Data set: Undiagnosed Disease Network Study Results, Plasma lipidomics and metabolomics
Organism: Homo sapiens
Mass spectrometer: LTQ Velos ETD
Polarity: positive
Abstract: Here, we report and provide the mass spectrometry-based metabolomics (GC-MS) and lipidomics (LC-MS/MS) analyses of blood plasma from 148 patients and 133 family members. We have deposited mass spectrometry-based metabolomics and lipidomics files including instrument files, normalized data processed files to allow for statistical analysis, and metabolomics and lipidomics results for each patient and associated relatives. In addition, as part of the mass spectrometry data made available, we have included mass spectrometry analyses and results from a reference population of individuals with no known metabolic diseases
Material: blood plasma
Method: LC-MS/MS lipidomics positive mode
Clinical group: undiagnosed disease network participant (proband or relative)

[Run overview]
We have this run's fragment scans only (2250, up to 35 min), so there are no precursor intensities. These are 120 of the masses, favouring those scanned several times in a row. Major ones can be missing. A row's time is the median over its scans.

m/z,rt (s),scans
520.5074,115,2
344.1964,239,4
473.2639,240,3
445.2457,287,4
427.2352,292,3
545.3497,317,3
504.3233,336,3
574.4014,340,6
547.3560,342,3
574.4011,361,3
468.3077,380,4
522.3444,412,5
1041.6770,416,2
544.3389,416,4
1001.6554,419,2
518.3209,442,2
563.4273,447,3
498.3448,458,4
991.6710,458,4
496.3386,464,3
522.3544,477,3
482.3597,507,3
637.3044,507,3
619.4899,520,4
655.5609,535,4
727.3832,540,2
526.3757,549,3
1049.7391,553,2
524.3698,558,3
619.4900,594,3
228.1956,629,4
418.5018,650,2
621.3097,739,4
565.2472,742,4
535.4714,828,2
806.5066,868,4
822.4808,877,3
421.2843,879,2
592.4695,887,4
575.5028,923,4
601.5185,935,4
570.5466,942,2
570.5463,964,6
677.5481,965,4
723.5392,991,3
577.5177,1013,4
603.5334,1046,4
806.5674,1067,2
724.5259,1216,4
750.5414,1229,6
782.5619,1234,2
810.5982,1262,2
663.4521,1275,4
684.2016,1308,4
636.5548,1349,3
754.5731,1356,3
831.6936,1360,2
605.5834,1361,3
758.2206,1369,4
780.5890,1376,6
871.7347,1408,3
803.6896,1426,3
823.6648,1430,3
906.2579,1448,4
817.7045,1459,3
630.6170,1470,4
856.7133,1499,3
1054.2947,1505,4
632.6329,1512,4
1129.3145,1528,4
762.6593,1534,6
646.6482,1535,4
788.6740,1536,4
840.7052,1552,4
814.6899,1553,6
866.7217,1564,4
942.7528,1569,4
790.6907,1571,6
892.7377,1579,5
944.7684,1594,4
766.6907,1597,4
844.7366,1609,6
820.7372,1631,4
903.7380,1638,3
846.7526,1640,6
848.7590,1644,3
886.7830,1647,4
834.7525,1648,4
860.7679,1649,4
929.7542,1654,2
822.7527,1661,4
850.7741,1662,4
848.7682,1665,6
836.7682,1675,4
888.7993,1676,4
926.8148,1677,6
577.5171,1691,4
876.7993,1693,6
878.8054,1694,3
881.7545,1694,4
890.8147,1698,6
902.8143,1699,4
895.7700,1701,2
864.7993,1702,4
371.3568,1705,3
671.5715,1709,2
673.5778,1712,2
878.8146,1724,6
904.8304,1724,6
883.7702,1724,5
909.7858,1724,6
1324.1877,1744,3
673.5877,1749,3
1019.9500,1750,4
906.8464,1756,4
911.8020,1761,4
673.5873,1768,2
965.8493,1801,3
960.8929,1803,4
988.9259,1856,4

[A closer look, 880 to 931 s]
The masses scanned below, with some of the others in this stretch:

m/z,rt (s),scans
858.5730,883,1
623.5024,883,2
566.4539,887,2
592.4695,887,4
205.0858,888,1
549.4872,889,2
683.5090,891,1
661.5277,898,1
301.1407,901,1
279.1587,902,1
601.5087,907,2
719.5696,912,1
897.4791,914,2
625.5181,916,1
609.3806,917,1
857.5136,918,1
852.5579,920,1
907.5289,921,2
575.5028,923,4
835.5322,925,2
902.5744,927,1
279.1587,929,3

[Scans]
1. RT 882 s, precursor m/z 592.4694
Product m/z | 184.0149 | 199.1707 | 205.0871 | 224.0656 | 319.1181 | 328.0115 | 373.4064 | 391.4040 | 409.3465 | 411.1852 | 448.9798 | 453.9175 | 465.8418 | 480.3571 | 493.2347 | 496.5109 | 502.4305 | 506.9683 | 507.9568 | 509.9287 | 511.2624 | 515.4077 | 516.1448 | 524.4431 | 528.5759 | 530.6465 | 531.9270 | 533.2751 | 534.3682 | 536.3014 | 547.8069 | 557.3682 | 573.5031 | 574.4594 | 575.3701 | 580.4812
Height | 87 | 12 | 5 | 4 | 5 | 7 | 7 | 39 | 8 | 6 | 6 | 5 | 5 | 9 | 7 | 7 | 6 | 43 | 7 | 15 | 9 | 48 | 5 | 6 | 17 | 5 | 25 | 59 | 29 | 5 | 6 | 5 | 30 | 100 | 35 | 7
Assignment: Ion formula C32H67NO6P+; adduct and structure open. This scan alone may not settle the call.

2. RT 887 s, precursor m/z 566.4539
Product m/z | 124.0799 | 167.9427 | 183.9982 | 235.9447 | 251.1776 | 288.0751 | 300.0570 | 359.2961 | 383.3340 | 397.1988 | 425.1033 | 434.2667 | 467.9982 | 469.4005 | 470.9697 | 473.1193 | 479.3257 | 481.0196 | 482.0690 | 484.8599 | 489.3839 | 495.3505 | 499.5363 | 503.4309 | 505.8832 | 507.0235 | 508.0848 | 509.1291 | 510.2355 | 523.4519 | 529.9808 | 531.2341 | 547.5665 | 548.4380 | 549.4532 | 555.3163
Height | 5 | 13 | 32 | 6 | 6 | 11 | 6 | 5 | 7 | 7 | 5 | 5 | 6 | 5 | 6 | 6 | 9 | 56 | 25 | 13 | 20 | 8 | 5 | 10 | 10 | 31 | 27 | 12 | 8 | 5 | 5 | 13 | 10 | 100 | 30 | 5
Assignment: Ion formula C30H65NO6P+; adduct and structure open. This scan alone may not settle the call.

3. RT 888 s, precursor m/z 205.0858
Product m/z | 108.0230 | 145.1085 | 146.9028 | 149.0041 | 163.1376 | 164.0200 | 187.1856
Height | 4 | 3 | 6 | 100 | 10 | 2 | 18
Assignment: Tentative composition C12H13O3+. This scan alone may not settle the call. Some main peaks are unassigned, so the spectrum may be mixed.

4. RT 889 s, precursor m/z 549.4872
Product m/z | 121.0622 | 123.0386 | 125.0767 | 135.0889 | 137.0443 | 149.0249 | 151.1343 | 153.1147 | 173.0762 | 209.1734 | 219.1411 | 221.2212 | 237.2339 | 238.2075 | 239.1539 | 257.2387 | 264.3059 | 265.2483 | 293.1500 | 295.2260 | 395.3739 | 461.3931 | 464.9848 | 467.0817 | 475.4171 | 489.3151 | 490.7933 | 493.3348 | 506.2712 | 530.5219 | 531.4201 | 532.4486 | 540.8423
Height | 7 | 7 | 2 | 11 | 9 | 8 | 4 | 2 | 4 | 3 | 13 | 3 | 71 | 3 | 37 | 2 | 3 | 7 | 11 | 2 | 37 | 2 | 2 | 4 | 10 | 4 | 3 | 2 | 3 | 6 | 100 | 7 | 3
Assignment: Ion formula C35H65O4+; adduct and structure open. This scan alone may not settle the call. Some main peaks are unassigned, so the spectrum may be mixed.

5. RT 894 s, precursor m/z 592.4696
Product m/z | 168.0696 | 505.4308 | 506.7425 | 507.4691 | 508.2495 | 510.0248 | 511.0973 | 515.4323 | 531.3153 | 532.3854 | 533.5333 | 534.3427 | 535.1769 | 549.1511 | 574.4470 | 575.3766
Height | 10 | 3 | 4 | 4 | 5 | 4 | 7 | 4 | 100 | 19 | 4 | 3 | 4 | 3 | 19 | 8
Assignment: Ion formula C32H67NO6P+; adduct and structure open. This scan alone may not settle the call. Some main peaks are unassigned, so the spectrum may be mixed.

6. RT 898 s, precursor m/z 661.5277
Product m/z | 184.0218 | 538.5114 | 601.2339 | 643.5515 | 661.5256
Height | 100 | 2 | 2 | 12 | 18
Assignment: Tentative composition C36H74N2O6P+. This scan alone may not settle the call. Some main peaks are unassigned, so the spectrum may be mixed.

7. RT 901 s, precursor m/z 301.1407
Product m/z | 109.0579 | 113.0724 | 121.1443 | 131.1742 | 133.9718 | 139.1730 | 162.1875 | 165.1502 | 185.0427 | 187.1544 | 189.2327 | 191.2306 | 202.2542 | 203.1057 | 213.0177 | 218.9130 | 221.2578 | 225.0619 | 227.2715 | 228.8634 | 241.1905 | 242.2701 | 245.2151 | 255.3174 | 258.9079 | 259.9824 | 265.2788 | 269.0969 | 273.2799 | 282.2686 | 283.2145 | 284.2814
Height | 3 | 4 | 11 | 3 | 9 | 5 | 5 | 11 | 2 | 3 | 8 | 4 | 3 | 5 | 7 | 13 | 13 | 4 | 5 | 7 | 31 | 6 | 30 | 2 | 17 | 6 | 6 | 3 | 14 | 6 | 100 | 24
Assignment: Tentative composition C16H22NaO4+. Another ion of the same compound would help confirm this. Some main peaks are unassigned, so the spectrum may be mixed.

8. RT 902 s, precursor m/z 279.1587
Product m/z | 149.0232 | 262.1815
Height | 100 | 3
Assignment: Likely formula C16H22O4 ([M+H]+, ion C16H23O4+). Likely class: Benzene and substituted derivatives.
Structure candidates for C16H22O4 [M+H]+, most likely first: Diisobutyl phthalate, CC(C)COC(=O)c1ccccc1C(=O)OCC(C)C, p=29%; Dibutyl phthalate, CCCCOC(=O)c1ccccc1C(=O)OCCCC, p=9%; Octyl hydrogen phthalate, CCCCCCCCOC(=O)c1ccccc1C(=O)O, p=7%; none of these, p=55%
Peaks: m/z 149.0232 C8H5O3+ (C8H18O lost)

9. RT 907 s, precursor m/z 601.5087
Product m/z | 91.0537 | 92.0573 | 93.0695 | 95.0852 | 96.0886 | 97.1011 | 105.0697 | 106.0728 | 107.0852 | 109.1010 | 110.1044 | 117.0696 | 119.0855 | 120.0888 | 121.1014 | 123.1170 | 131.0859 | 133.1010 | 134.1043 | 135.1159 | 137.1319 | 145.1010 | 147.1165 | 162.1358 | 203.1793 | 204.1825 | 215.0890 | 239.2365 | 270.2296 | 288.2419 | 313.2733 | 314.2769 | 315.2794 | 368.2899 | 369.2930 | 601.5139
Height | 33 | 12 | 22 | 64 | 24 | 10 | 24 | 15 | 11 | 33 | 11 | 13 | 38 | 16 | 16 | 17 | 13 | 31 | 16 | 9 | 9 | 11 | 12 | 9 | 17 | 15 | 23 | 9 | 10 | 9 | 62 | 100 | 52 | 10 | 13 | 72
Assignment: Fragments with one fitting formula: 147.1165 C11H15+, 145.1010 C11H13+, 137.1319 C10H17+, 133.1010 C10H13+, 131.0859 C10H11+, 123.1170 C9H15+, 121.1014 C9H13+, 119.0855 C9H11+, 117.0696 C9H9+, 109.1010 C8H13+, 107.0852 C8H11+, 105.0697 C8H9+, 97.1011 C7H13+, 95.0852 C7H11+, 93.0695 C7H9+, 91.0537 C7H7+.

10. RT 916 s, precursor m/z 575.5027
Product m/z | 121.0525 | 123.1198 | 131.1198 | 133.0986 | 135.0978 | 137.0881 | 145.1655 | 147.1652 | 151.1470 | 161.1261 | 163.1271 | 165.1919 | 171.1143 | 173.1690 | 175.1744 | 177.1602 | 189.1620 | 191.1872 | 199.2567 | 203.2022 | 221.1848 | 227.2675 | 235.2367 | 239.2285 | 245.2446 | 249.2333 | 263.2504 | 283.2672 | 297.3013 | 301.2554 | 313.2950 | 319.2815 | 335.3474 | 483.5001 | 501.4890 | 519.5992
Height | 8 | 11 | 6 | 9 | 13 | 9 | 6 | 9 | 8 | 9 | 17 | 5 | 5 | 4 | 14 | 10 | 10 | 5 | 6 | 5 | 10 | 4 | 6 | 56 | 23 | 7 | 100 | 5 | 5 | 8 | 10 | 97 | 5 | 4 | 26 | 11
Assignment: Ion formula C37H67O4+; adduct and structure open. This scan alone may not settle the call.

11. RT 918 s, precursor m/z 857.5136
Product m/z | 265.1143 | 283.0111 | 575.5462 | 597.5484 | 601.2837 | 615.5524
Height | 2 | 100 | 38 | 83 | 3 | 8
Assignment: Tentative composition C43H79NaO13P+. This scan alone may not settle the call.

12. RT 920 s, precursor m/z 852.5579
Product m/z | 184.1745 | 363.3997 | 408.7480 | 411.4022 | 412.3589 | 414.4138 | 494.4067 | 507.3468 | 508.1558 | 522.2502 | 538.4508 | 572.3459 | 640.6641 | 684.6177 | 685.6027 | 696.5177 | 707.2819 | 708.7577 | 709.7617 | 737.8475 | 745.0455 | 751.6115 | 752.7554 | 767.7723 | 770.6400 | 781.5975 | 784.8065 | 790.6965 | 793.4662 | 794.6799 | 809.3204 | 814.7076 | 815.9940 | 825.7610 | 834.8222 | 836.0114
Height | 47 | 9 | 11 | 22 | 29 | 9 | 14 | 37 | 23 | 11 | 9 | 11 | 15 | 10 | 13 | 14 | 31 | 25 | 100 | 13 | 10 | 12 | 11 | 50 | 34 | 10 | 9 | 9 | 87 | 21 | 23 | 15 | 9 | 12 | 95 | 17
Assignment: Tentative composition C43H83NO13P+. Some main peaks are unassigned, so the spectrum may be mixed.

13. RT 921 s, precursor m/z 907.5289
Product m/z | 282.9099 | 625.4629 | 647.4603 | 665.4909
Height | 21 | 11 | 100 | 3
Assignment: Likely formula C47H81O13P ([M+Na]+, ion C47H81NaO13P+). Likely class: Glycerophospholipids. This scan alone may not settle the call.
Peaks: m/z 647.4603 C33H69NaO8P+; m/z 625.4629 C34H66NaO8+

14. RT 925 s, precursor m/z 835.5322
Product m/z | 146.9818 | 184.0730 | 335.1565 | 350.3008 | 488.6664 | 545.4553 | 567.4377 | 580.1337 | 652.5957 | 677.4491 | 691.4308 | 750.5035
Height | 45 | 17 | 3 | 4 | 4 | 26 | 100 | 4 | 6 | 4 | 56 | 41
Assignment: Tentative composition C48H76NaO10+. This scan alone may not settle the call.
Peaks: m/z 567.4377 C35H60NaO4+

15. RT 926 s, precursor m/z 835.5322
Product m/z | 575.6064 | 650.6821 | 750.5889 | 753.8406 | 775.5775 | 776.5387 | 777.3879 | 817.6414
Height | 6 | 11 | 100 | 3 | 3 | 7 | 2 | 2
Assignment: Tentative composition C48H76NaO10+. Some main peaks are unassigned, so the spectrum may be mixed.

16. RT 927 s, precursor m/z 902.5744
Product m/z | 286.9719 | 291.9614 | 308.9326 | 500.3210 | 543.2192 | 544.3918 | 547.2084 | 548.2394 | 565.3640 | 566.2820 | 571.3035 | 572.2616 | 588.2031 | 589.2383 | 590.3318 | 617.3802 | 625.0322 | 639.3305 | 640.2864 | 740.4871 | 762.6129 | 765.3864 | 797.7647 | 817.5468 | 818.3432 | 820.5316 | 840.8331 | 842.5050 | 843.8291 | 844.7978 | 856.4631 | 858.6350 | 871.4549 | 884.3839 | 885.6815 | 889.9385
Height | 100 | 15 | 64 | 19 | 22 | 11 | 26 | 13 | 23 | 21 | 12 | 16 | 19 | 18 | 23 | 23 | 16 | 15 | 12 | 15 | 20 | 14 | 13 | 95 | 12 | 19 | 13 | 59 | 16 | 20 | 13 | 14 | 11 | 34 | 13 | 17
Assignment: Tentative composition C47H85NO13P+. Another ion of the same compound would help confirm this.

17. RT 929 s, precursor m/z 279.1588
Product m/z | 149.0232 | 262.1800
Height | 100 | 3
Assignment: Likely formula C16H22O4 ([M+H]+, ion C16H23O4+). Likely class: Benzene and substituted derivatives.
Structure candidates for C16H22O4 [M+H]+, most likely first: Dibutyl phthalate, CCCCOC(=O)c1ccccc1C(=O)OCCCC, p=29%; Diisobutyl phthalate, CC(C)COC(=O)c1ccccc1C(=O)OCC(C)C, p=9%; Octyl hydrogen phthalate, CCCCCCCCOC(=O)c1ccccc1C(=O)O, p=6%; none of these, p=56%
Peaks: m/z 149.0232 C8H5O3+ (C8H18O lost)

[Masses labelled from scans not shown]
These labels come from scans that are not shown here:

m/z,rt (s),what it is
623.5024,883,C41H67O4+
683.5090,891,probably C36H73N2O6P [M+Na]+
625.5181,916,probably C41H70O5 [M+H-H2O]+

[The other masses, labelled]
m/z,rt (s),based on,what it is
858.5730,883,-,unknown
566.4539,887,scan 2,probably C30H65NO6P+
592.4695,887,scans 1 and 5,probably C32H67NO6P+
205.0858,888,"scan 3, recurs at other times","tentatively C12H13O3+ (the spectrum may be mixed) (perhaps background, or a peak's tail)"
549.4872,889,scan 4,probably C35H65O4+ (the spectrum may be mixed)
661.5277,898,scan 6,tentatively C36H74N2O6P+ (the spectrum may be mixed)
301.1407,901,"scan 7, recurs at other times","tentatively C16H22NaO4+ (the spectrum may be mixed) (perhaps background, or a peak's tail)"
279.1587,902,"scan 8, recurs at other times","probably C16H22O4 [M+H]+ (perhaps background, or a peak's tail)"
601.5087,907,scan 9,unknown
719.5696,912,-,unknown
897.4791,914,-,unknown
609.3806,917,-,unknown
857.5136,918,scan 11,tentatively C43H79NaO13P+
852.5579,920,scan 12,tentatively C43H83NO13P+ (the spectrum may be mixed)
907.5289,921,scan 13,probably C47H81O13P [M+Na]+
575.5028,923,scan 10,probably C37H67O4+
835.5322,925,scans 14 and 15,tentatively C48H76NaO10+
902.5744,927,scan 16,tentatively C47H85NO13P+
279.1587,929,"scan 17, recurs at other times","probably C16H22O4 [M+H]+ (perhaps background, or a peak's tail)"